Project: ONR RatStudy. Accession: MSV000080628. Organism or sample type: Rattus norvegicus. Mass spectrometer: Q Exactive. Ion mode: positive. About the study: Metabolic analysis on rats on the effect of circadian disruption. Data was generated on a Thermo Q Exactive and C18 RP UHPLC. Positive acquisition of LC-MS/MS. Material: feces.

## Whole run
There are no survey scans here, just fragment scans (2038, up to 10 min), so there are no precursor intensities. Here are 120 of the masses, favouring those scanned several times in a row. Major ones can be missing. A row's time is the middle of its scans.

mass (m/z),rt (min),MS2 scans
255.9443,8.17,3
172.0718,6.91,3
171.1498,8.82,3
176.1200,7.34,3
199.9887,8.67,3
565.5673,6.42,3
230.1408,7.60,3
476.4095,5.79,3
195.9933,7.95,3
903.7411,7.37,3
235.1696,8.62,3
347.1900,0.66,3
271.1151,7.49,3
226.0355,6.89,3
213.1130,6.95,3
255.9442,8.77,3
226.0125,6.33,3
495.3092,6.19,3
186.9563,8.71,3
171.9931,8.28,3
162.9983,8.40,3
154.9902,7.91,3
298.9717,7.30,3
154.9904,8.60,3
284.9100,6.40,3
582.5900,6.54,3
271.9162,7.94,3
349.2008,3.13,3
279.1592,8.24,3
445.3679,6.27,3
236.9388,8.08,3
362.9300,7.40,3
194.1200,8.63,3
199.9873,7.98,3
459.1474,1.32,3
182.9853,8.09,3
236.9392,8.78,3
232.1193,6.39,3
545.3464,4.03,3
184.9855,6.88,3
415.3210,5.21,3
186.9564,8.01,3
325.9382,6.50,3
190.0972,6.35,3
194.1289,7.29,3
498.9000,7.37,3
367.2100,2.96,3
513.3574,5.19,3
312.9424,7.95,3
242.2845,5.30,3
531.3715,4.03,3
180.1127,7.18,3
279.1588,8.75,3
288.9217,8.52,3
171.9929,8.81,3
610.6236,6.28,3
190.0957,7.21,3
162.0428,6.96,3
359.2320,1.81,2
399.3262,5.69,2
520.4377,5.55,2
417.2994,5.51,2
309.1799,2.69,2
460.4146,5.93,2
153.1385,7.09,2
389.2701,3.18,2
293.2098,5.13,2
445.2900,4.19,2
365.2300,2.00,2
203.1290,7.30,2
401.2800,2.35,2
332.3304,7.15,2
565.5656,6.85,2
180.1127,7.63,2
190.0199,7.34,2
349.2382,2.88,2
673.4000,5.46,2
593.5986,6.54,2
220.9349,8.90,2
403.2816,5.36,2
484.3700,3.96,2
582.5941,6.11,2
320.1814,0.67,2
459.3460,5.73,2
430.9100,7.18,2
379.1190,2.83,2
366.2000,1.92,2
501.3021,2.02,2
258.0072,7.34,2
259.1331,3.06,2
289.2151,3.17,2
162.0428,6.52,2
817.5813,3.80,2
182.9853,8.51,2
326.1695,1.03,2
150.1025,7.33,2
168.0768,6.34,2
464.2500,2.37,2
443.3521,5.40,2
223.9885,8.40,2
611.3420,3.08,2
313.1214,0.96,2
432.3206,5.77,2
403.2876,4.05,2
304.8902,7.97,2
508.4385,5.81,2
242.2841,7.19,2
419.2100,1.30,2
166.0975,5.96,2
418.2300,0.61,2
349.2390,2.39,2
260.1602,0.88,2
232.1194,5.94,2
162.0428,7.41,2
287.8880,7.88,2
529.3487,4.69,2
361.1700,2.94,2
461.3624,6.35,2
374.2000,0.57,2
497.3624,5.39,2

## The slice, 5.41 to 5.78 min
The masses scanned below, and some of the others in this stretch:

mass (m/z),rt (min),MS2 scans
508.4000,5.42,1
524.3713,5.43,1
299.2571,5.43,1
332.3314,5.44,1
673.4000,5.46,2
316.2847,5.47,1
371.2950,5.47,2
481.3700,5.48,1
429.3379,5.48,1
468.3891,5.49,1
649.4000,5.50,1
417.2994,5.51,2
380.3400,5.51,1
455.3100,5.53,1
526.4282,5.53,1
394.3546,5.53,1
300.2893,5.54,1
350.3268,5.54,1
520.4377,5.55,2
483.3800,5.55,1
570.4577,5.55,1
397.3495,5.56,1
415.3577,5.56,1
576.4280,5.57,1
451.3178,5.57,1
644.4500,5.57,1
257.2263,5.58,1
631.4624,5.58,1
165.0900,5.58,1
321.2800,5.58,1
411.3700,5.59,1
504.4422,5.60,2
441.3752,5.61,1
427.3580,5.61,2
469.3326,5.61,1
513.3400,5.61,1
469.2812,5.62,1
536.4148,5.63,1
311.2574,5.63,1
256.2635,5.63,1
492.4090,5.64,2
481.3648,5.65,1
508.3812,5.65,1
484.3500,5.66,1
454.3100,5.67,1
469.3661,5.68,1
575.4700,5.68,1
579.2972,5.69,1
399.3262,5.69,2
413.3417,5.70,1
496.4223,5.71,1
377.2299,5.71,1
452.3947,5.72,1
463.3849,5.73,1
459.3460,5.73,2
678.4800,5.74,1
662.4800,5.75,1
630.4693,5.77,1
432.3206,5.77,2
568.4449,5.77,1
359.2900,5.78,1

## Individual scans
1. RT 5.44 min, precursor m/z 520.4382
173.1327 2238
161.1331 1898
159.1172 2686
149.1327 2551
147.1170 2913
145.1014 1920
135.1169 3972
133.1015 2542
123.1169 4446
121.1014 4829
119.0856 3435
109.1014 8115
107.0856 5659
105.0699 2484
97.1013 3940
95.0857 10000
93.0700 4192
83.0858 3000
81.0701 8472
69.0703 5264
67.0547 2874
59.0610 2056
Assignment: Ion formula probably C32H58NO4+. A better scan would help confirm this. Estimated probability 0.64.
Peak formulas, by exact mass:
  67.0547 C5H7+
  69.0703 C5H9+
  81.0701 C6H9+
  83.0858 C6H11+
  93.0700 C7H9+
  95.0857 C7H11+
  97.1013 C7H13+
  105.0699 C8H9+
  107.0856 C8H11+
  109.1014 C8H13+
  119.0856 C9H11+
  121.1014 C9H13+
  123.1169 C9H15+
  133.1015 C10H13+
  135.1169 C10H15+
  145.1014 C11H13+
  147.1170 C11H15+
  149.1327 C11H17+
  159.1172 C12H15+
  161.1331 C12H17+
  173.1327 C13H17+

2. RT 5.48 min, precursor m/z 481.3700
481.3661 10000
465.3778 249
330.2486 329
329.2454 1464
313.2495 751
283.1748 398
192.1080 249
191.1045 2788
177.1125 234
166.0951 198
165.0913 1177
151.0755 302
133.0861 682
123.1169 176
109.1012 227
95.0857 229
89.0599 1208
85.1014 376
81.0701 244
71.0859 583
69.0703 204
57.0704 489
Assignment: Fragments with one fitting formula: 123.1169 C9H15+, 109.1012 C8H13+, 95.0857 C7H11+, 89.0599 C4H9O2+, 85.1014 C6H13+, 81.0701 C6H9+, 71.0859 C5H11+, 69.0703 C5H9+, 57.0704 C4H9+. Often a marker: 89.0599 (polyethylene glycol unit); isomers are possible.

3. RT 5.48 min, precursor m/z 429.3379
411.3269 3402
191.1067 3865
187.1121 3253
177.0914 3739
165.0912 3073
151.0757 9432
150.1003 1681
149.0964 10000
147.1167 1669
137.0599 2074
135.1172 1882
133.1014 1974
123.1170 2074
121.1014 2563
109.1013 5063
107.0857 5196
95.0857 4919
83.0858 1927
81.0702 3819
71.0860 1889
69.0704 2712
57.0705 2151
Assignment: Ion formula C28H45O3+; adduct and structure open. A better scan would help confirm this. Estimated probability 0.93.
Peak formulas, by exact mass:
  57.0705 C4H9+
  69.0704 C5H9+
  71.0860 C5H11+
  81.0702 C6H9+
  83.0858 C6H11+
  95.0857 C7H11+
  107.0857 C8H11+
  109.1013 C8H13+
  121.1014 C9H13+
  123.1170 C9H15+
  133.1014 C10H13+
  135.1172 C10H15+
  137.0599 C8H9O2+
  147.1167 C11H15+
  149.0964 C10H13O+
  151.0757 C9H11O2+
  165.0912 C10H13O2+
  177.0914 C11H13O2+
  187.1121 C13H15O+
  191.1067 C12H15O2+
  411.3269 C28H43O2+ (loss of H2O)

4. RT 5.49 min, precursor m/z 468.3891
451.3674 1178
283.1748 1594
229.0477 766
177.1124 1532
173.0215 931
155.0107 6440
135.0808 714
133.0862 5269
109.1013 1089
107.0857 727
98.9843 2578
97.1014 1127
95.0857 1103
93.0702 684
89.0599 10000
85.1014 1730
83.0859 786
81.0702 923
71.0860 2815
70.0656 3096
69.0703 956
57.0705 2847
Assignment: Ion formula probably C24H54NO7+. A better scan would help confirm this. Estimated probability 0.82.
Peak formulas, by exact mass:
  57.0705 C4H9+
  69.0703 C5H9+
  71.0860 C5H11+
  81.0702 C6H9+
  83.0859 C6H11+
  85.1014 C6H13+
  93.0702 C7H9+
  95.0857 C7H11+
  97.1014 C7H13+
  107.0857 C8H11+
  109.1013 C8H13+
  135.0808 C9H11O+
  283.1748 C12H27O7+

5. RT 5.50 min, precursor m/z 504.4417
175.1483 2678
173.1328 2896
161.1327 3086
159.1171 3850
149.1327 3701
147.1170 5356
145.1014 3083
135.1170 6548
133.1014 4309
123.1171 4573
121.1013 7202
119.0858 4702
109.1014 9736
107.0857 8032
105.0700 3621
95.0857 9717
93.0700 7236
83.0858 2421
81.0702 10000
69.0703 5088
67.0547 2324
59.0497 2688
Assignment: Likely formula C32H54O3 ([M+NH4]+, ion C32H58NO3+). Estimated probability 0.80.
Peak formulas, by exact mass:
  59.0497 C3H7O+
  67.0547 C5H7+
  69.0703 C5H9+
  81.0702 C6H9+
  83.0858 C6H11+
  93.0700 C7H9+
  95.0857 C7H11+
  105.0700 C8H9+
  107.0857 C8H11+
  109.1014 C8H13+
  119.0858 C9H11+
  121.1013 C9H13+
  123.1171 C9H15+
  133.1014 C10H13+
  135.1170 C10H15+
  145.1014 C11H13+
  147.1170 C11H15+
  149.1327 C11H17+
  159.1171 C12H15+
  161.1327 C12H17+
  173.1328 C13H17+
  175.1483 C13H19+

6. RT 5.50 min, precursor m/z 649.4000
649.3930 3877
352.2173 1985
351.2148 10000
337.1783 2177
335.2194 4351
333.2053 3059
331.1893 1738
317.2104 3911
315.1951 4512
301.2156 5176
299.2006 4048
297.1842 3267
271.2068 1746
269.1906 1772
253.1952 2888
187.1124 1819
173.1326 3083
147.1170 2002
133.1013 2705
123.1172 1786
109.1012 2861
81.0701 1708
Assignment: Fragments with one fitting formula: 173.1326 C13H17+, 147.1170 C11H15+, 133.1013 C10H13+, 123.1172 C9H15+, 109.1012 C8H13+, 81.0701 C6H9+.

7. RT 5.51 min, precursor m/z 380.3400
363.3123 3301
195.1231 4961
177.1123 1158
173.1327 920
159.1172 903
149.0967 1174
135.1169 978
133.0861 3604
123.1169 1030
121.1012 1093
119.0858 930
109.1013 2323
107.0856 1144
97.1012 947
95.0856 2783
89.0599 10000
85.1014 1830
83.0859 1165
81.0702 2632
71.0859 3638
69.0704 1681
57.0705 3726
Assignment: Losses from the precursor: NH3 to 363.3123. Fragments with one fitting formula: 173.1327 C13H17+, 159.1172 C12H15+, 149.0967 C10H13O+, 135.1169 C10H15+, 123.1169 C9H15+, 121.1012 C9H13+, 119.0858 C9H11+, 109.1013 C8H13+, 107.0856 C8H11+, 97.1012 C7H13+, 95.0856 C7H11+, 89.0599 C4H9O2+, 85.1014 C6H13+, 83.0859 C6H11+, 81.0702 C6H9+, 71.0859 C5H11+, 69.0704 C5H9+, 57.0705 C4H9+. Often a marker: 89.0599 (polyethylene glycol unit); isomers are possible.

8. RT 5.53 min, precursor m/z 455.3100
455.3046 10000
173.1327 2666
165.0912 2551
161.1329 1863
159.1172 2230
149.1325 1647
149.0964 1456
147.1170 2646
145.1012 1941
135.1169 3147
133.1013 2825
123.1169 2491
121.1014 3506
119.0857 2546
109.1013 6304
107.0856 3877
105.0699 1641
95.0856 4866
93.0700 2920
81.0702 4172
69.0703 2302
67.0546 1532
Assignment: Ranked ion formulas (unconfirmed): C24H43N2O6+ 0.15. Fragments with one fitting formula: 173.1327 C13H17+, 161.1329 C12H17+, 159.1172 C12H15+, 149.1325 C11H17+, 149.0964 C10H13O+, 147.1170 C11H15+, 145.1012 C11H13+, 135.1169 C10H15+, 133.1013 C10H13+, 123.1169 C9H15+, 121.1014 C9H13+, 119.0857 C9H11+, 109.1013 C8H13+, 107.0856 C8H11+, 105.0699 C8H9+, 95.0856 C7H11+, 93.0700 C7H9+, 81.0702 C6H9+, 69.0703 C5H9+, 67.0546 C5H7+.

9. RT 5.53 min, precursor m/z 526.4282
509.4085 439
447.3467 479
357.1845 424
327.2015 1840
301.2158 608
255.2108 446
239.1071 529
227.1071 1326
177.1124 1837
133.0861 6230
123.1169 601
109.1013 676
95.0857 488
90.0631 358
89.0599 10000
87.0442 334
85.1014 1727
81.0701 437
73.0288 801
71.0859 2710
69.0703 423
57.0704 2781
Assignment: Tentatively CCCCCCCCCCCCCOCCOCCOCCOCCOCCOCCOCCO or a related isomer (C27H56O8, [M+NH4]+). Estimated probability 0.67. Likely class: Organooxygen compounds.
Peak formulas, by exact mass:
  57.0704 C4H9+
  69.0703 C5H9+
  71.0859 C5H11+
  73.0288 C3H5O2+
  81.0701 C6H9+
  85.1014 C6H13+
  95.0857 C7H11+
  109.1013 C8H13+
  123.1169 C9H15+
  255.2108 C19H27+
  327.2015 C14H31O8+

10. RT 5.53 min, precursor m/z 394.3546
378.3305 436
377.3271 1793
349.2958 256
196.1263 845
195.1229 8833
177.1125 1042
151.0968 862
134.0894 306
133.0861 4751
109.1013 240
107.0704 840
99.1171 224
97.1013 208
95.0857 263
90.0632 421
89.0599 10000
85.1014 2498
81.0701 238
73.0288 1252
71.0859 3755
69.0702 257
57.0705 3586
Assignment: Likely formula C21H44O5 ([M+NH4]+, ion C21H48NO5+). Estimated probability 0.86. Likely class: Organooxygen compounds.
Peak formulas, by exact mass:
  57.0705 C4H9+
  71.0859 C5H11+
  73.0288 C3H5O2+
  85.1014 C6H13+
  107.0704 C4H11O3+
  151.0968 C6H15O4+
  195.1229 C8H19O5+
  377.3271 C21H45O5+ (loss of NH3)

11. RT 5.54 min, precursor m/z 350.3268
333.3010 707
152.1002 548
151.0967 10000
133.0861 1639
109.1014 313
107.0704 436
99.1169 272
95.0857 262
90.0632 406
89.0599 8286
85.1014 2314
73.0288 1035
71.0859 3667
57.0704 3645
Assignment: Tentatively 2-[2-(2-tridecoxyethoxy)ethoxy]ethanol, CCCCCCCCCCCCCOCCOCCOCCO or a related isomer (C19H40O4, [M+NH4]+). Estimated probability 0.59.
Peak formulas, by exact mass:
  57.0704 C4H9+
  71.0859 C5H11+
  73.0288 C3H5O2+
  85.1014 C6H13+
  107.0704 C4H11O3+
  151.0967 C6H15O4+
  333.3010 C19H41O4+ (loss of NH3)

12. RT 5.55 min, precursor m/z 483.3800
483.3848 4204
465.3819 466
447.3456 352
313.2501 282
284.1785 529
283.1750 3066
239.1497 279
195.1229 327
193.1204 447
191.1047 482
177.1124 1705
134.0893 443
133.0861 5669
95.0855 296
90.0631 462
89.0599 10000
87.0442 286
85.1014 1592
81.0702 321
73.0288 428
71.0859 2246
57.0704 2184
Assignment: Fragments with one fitting formula: 89.0599 C4H9O2+, 85.1014 C6H13+, 71.0859 C5H11+, 57.0704 C4H9+. Often a marker: 89.0599 (polyethylene glycol unit); isomers are possible.

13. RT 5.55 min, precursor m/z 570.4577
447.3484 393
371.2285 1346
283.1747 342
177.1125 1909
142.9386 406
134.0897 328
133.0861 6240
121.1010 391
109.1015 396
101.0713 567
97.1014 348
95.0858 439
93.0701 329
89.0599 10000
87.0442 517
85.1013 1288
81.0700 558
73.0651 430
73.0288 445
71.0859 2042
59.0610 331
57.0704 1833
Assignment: Tentatively CCCCCCCCCCCCCOCCOCCOCCOCCOCCOCCOCCOCCO or a related isomer (C29H60O9, [M+NH4]+). Estimated probability 0.52. Likely class: Organooxygen compounds.
Peak formulas, by exact mass:
  57.0704 C4H9+
  71.0859 C5H11+
  73.0288 C3H5O2+
  73.0651 C4H9O+
  81.0700 C6H9+
  85.1013 C6H13+
  87.0442 C4H7O2+
  89.0599 C4H9O2+
  95.0858 C7H11+
  133.0861 C6H13O3+
  177.1125 C8H17O4+
  371.2285 C16H35O9+

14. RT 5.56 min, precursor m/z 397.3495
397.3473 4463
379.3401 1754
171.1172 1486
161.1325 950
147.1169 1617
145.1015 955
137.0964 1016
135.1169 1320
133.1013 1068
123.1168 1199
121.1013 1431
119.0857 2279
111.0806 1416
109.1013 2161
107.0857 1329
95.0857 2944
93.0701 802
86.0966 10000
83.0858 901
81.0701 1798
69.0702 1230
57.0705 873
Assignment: Losses from the precursor: H2O to 379.3401. Fragments with one fitting formula: 171.1172 C13H15+, 161.1325 C12H17+, 147.1169 C11H15+, 145.1015 C11H13+, 137.0964 C9H13O+, 135.1169 C10H15+, 133.1013 C10H13+, 123.1168 C9H15+, 121.1013 C9H13+, 119.0857 C9H11+, 109.1013 C8H13+, 107.0857 C8H11+, 95.0857 C7H11+, 93.0701 C7H9+, 86.0966 C5H12N+, 83.0858 C6H11+, 81.0701 C6H9+, 69.0702 C5H9+, 57.0705 C4H9+. Often a marker: 86.0966 (leucine or isoleucine immonium); isomers are possible.

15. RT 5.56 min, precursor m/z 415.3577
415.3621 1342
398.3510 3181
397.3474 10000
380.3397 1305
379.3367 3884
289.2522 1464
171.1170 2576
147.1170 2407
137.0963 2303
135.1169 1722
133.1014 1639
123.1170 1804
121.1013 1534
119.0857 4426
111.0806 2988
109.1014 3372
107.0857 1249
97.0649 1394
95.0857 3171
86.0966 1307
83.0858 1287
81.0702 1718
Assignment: Losses from the precursor: H2O to 397.3474, 2 H2O to 379.3367. Fragments with one fitting formula: 171.1170 C13H15+, 147.1170 C11H15+, 135.1169 C10H15+, 133.1014 C10H13+, 123.1170 C9H15+, 121.1013 C9H13+, 119.0857 C9H11+, 109.1014 C8H13+, 107.0857 C8H11+, 95.0857 C7H11+, 86.0966 C5H12N+, 83.0858 C6H11+, 81.0702 C6H9+.

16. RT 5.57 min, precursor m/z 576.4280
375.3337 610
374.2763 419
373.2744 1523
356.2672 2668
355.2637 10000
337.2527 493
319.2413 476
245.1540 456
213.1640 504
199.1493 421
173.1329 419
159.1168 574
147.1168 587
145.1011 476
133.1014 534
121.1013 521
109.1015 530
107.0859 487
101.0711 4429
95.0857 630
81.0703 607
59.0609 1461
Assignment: Fragments with one fitting formula: 159.1168 C12H15+, 147.1168 C11H15+, 133.1014 C10H13+, 121.1013 C9H13+, 109.1015 C8H13+, 101.0711 C4H9N2O+, 95.0857 C7H11+, 81.0703 C6H9+, 59.0609 C2H7N2+.

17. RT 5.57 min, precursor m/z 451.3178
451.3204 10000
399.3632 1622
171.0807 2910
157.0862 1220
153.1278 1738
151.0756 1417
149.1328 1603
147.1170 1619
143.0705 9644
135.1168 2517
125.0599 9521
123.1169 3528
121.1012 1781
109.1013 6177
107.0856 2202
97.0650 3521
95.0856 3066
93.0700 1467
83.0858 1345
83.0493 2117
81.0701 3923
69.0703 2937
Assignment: Ion formula probably C30H43O3+. A better scan would help confirm this. Estimated probability 0.88.
Peak formulas, by exact mass:
  69.0703 C5H9+
  81.0701 C6H9+
  83.0493 C5H7O+
  83.0858 C6H11+
  93.0700 C7H9+
  95.0856 C7H11+
  97.0650 C6H9O+
  107.0856 C8H11+
  109.1013 C8H13+
  121.1012 C9H13+
  123.1169 C9H15+
  125.0599 C7H9O2+
  135.1168 C10H15+
  143.0705 C7H11O3+
  147.1170 C11H15+
  149.1328 C11H17+
  151.0756 C9H11O2+
  153.1278 C10H17O+
  157.0862 C8H13O3+
  171.0807 C12H11O+
  451.3204 precursor

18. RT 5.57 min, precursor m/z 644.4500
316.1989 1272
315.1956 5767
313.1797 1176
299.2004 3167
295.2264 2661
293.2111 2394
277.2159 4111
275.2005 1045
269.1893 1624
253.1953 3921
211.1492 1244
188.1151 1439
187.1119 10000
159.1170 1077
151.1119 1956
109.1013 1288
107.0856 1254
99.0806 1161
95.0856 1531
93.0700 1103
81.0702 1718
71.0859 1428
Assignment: Ranked ion formulas (unconfirmed): C38H62NO7+ 0.27. Fragments with one fitting formula: 159.1170 C12H15+, 109.1013 C8H13+, 107.0856 C8H11+, 95.0856 C7H11+, 93.0700 C7H9+, 81.0702 C6H9+, 71.0859 C5H11+.

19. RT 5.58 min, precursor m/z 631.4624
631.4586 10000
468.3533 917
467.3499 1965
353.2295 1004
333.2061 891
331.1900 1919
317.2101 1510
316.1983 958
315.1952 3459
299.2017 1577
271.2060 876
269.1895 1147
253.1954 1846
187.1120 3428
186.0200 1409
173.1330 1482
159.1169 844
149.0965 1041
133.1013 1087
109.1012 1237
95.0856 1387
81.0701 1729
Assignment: Fragments with one fitting formula: 173.1330 C13H17+, 159.1169 C12H15+, 149.0965 C10H13O+, 133.1013 C10H13+, 109.1012 C8H13+, 95.0856 C7H11+, 81.0701 C6H9+.

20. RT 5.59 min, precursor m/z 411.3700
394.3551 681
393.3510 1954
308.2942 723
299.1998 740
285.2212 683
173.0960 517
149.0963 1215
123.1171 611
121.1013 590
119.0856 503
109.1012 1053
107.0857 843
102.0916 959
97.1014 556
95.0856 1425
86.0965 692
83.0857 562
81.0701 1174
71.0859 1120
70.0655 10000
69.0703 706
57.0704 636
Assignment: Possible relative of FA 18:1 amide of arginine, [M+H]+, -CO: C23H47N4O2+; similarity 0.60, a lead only. Ranked ion formulas (unconfirmed): C23H47N4O2+ 0.11. Fragments with one fitting formula: 123.1171 C9H15+, 121.1013 C9H13+, 119.0856 C9H11+, 109.1012 C8H13+, 107.0857 C8H11+, 97.1014 C7H13+, 95.0856 C7H11+, 86.0965 C5H12N+, 83.0857 C6H11+, 81.0701 C6H9+, 71.0859 C5H11+, 70.0655 C4H8N+, 69.0703 C5H9+, 57.0704 C4H9+. Often a marker: 70.0655 (proline immonium); isomers are possible.

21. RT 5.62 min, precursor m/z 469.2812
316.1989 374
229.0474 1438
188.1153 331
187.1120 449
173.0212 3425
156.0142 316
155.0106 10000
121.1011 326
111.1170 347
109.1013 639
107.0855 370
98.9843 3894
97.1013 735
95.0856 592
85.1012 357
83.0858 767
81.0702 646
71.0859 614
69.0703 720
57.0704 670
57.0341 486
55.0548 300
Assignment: Fragments with one fitting formula: 109.1013 C8H13+, 97.1013 C7H13+, 95.0856 C7H11+, 83.0858 C6H11+, 81.0702 C6H9+, 71.0859 C5H11+, 69.0703 C5H9+, 57.0704 C4H9+.

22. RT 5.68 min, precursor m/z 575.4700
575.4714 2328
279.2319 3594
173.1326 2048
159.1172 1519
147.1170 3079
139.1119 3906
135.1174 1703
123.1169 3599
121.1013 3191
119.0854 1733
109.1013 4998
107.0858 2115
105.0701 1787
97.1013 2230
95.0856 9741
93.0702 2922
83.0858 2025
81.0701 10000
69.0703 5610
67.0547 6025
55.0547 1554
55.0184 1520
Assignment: Ion formula probably C36H63O5+.
Peak formulas, by exact mass:
  55.0184 C3H3O+
  55.0547 C4H7+
  67.0547 C5H7+
  69.0703 C5H9+
  81.0701 C6H9+
  83.0858 C6H11+
  93.0702 C7H9+
  95.0856 C7H11+
  97.1013 C7H13+
  105.0701 C8H9+
  107.0858 C8H11+
  109.1013 C8H13+
  119.0854 C9H11+
  121.1013 C9H13+
  123.1169 C9H15+
  135.1174 C10H15+
  139.1119 C9H15O+
  147.1170 C11H15+
  159.1172 C12H15+
  173.1326 C13H17+
  279.2319 C18H31O2+
  575.4714 precursor

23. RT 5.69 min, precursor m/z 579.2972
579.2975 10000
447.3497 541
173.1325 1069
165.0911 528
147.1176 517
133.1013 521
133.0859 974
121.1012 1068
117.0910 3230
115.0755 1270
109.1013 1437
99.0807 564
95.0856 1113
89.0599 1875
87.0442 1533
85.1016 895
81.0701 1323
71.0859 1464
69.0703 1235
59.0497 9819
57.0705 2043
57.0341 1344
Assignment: Ranked ion formulas (unconfirmed): C31H47O8S+ 0.27; C34H43O8+ 0.16. Fragments with one fitting formula: 173.1325 C13H17+, 147.1176 C11H15+, 133.1013 C10H13+, 121.1012 C9H13+, 109.1013 C8H13+, 99.0807 C6H11O+, 95.0856 C7H11+, 89.0599 C4H9O2+, 87.0442 C4H7O2+, 85.1016 C6H13+, 81.0701 C6H9+, 71.0859 C5H11+, 69.0703 C5H9+, 59.0497 C3H7O+, 57.0705 C4H9+, 57.0341 C3H5O+. Often a marker: 89.0599 (polyethylene glycol unit); isomers are possible.

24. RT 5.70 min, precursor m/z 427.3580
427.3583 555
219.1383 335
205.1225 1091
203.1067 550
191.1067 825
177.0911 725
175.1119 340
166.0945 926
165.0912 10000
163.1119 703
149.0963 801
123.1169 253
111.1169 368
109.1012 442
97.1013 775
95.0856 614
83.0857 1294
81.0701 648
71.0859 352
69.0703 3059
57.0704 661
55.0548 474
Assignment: Likely formula C29H46O2 ([M+H]+, ion C29H47O2+). Estimated probability 0.84. Likely class: Prenol lipids.
Peak formulas, by exact mass:
  55.0548 C4H7+
  57.0704 C4H9+
  69.0703 C5H9+
  81.0701 C6H9+
  83.0857 C6H11+
  95.0856 C7H11+
  97.1013 C7H13+
  109.1012 C8H13+
  149.0963 C10H13O+
  163.1119 C11H15O+
  165.0912 C10H13O2+
  177.0911 C11H13O2+
  191.1067 C12H15O2+
  203.1067 C13H15O2+
  205.1225 C13H17O2+
  427.3583 precursor
Candidates for C29H46O2 [M+H]+, with the chance of each:
  CC(C)=CCCC(C)=CCCC(C)CCCC1(C)CCc2c(C)c(O)c(C)c(C)c2O1, p=49%
  other, p=51%

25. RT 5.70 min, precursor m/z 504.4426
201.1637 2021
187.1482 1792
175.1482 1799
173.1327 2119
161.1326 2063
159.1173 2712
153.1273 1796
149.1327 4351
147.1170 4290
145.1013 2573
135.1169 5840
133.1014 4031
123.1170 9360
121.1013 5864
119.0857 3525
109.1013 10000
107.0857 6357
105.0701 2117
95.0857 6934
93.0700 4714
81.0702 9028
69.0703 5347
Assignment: Likely formula C32H54O3 ([M+NH4]+, ion C32H58NO3+). Estimated probability 0.81.
Peak formulas, by exact mass:
  69.0703 C5H9+
  81.0702 C6H9+
  93.0700 C7H9+
  95.0857 C7H11+
  105.0701 C8H9+
  107.0857 C8H11+
  109.1013 C8H13+
  119.0857 C9H11+
  121.1013 C9H13+
  123.1170 C9H15+
  133.1014 C10H13+
  135.1169 C10H15+
  145.1013 C11H13+
  147.1170 C11H15+
  149.1327 C11H17+
  153.1273 C10H17O+
  159.1173 C12H15+
  161.1326 C12H17+
  173.1327 C13H17+
  175.1482 C13H19+
  187.1482 C14H19+
  201.1637 C15H21+

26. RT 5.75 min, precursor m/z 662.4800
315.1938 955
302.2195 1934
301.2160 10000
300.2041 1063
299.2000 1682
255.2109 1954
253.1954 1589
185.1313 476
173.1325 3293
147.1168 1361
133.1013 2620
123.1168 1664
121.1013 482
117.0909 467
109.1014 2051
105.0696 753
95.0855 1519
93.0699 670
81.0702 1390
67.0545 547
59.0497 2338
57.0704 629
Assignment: Fragments with one fitting formula: 173.1325 C13H17+, 147.1168 C11H15+, 133.1013 C10H13+, 123.1168 C9H15+, 109.1014 C8H13+, 105.0696 C8H9+, 95.0855 C7H11+, 93.0699 C7H9+, 81.0702 C6H9+, 67.0545 C5H7+, 59.0497 C3H7O+, 57.0704 C4H9+.

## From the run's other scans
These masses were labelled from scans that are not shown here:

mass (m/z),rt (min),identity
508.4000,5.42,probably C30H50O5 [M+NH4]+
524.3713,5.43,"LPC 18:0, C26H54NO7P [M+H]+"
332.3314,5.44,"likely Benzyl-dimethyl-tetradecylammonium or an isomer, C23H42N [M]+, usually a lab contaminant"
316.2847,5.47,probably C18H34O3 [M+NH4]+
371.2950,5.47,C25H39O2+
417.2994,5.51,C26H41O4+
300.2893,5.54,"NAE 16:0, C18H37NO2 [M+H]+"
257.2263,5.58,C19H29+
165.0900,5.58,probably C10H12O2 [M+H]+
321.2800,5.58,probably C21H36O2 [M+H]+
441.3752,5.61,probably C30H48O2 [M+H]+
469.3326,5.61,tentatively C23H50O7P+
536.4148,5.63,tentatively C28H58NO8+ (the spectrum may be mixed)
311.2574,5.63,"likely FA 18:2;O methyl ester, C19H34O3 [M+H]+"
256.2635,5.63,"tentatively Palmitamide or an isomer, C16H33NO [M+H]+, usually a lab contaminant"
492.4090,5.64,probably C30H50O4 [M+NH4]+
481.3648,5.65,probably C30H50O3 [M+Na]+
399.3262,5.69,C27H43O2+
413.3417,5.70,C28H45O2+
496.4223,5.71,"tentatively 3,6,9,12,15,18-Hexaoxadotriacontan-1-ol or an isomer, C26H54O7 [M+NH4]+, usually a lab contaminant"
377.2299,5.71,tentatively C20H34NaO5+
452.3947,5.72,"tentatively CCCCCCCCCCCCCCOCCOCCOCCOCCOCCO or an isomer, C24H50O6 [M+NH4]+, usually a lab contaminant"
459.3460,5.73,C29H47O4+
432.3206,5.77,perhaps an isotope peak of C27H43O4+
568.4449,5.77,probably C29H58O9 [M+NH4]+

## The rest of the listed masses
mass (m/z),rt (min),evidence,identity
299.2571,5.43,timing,probably [M+H]+ of the molecule that gives 316.2847 (C18H34O3)
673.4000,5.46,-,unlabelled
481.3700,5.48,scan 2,unlabelled
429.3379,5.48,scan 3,probably C28H45O3+
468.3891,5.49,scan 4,tentatively C24H54NO7+
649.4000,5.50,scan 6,unlabelled
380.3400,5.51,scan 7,unlabelled
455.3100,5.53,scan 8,unlabelled
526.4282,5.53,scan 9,"tentatively CCCCCCCCCCCCCOCCOCCOCCOCCOCCOCCOCCO or an isomer, C27H56O8 [M+NH4]+, usually a lab contaminant"
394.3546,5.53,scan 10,probably C21H44O5 [M+NH4]+
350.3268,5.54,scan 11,"tentatively 2-[2-(2-tridecoxyethoxy)ethoxy]ethanol or an isomer, C19H40O4 [M+NH4]+, usually a lab contaminant"
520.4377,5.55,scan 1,tentatively C32H58NO4+
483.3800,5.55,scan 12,unlabelled
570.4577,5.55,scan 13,"tentatively CCCCCCCCCCCCCOCCOCCOCCOCCOCCOCCOCCOCCO or an isomer, C29H60O9 [M+NH4]+, usually a lab contaminant"
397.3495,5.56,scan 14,unlabelled
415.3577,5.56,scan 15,unlabelled
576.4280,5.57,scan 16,unlabelled
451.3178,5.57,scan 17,tentatively C30H43O3+
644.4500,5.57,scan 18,unlabelled
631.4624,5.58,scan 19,unlabelled
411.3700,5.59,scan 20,unlabelled
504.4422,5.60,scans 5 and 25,probably C32H54O3 [M+NH4]+
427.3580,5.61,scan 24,probably C29H46O2 [M+H]+
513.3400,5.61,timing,probably [M+K]+ of the molecule that gives 492.4090 (C30H50O4)
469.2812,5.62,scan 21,unlabelled
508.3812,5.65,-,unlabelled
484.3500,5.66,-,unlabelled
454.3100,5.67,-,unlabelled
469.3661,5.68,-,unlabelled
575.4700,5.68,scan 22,tentatively C36H63O5+
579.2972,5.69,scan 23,unlabelled
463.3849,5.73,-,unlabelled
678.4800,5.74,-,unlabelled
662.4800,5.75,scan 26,unlabelled
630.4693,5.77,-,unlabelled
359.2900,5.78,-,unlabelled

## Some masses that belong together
- At 5.47 min, 2 masses probably come from one molecule, C18H34O3: 316.2847 [M+NH4]+ and 299.2571 [M+H]+.
- At 5.64 min, 2 masses probably come from one molecule, C30H50O4: 492.4090 [M+NH4]+ and 513.3400 [M+K]+.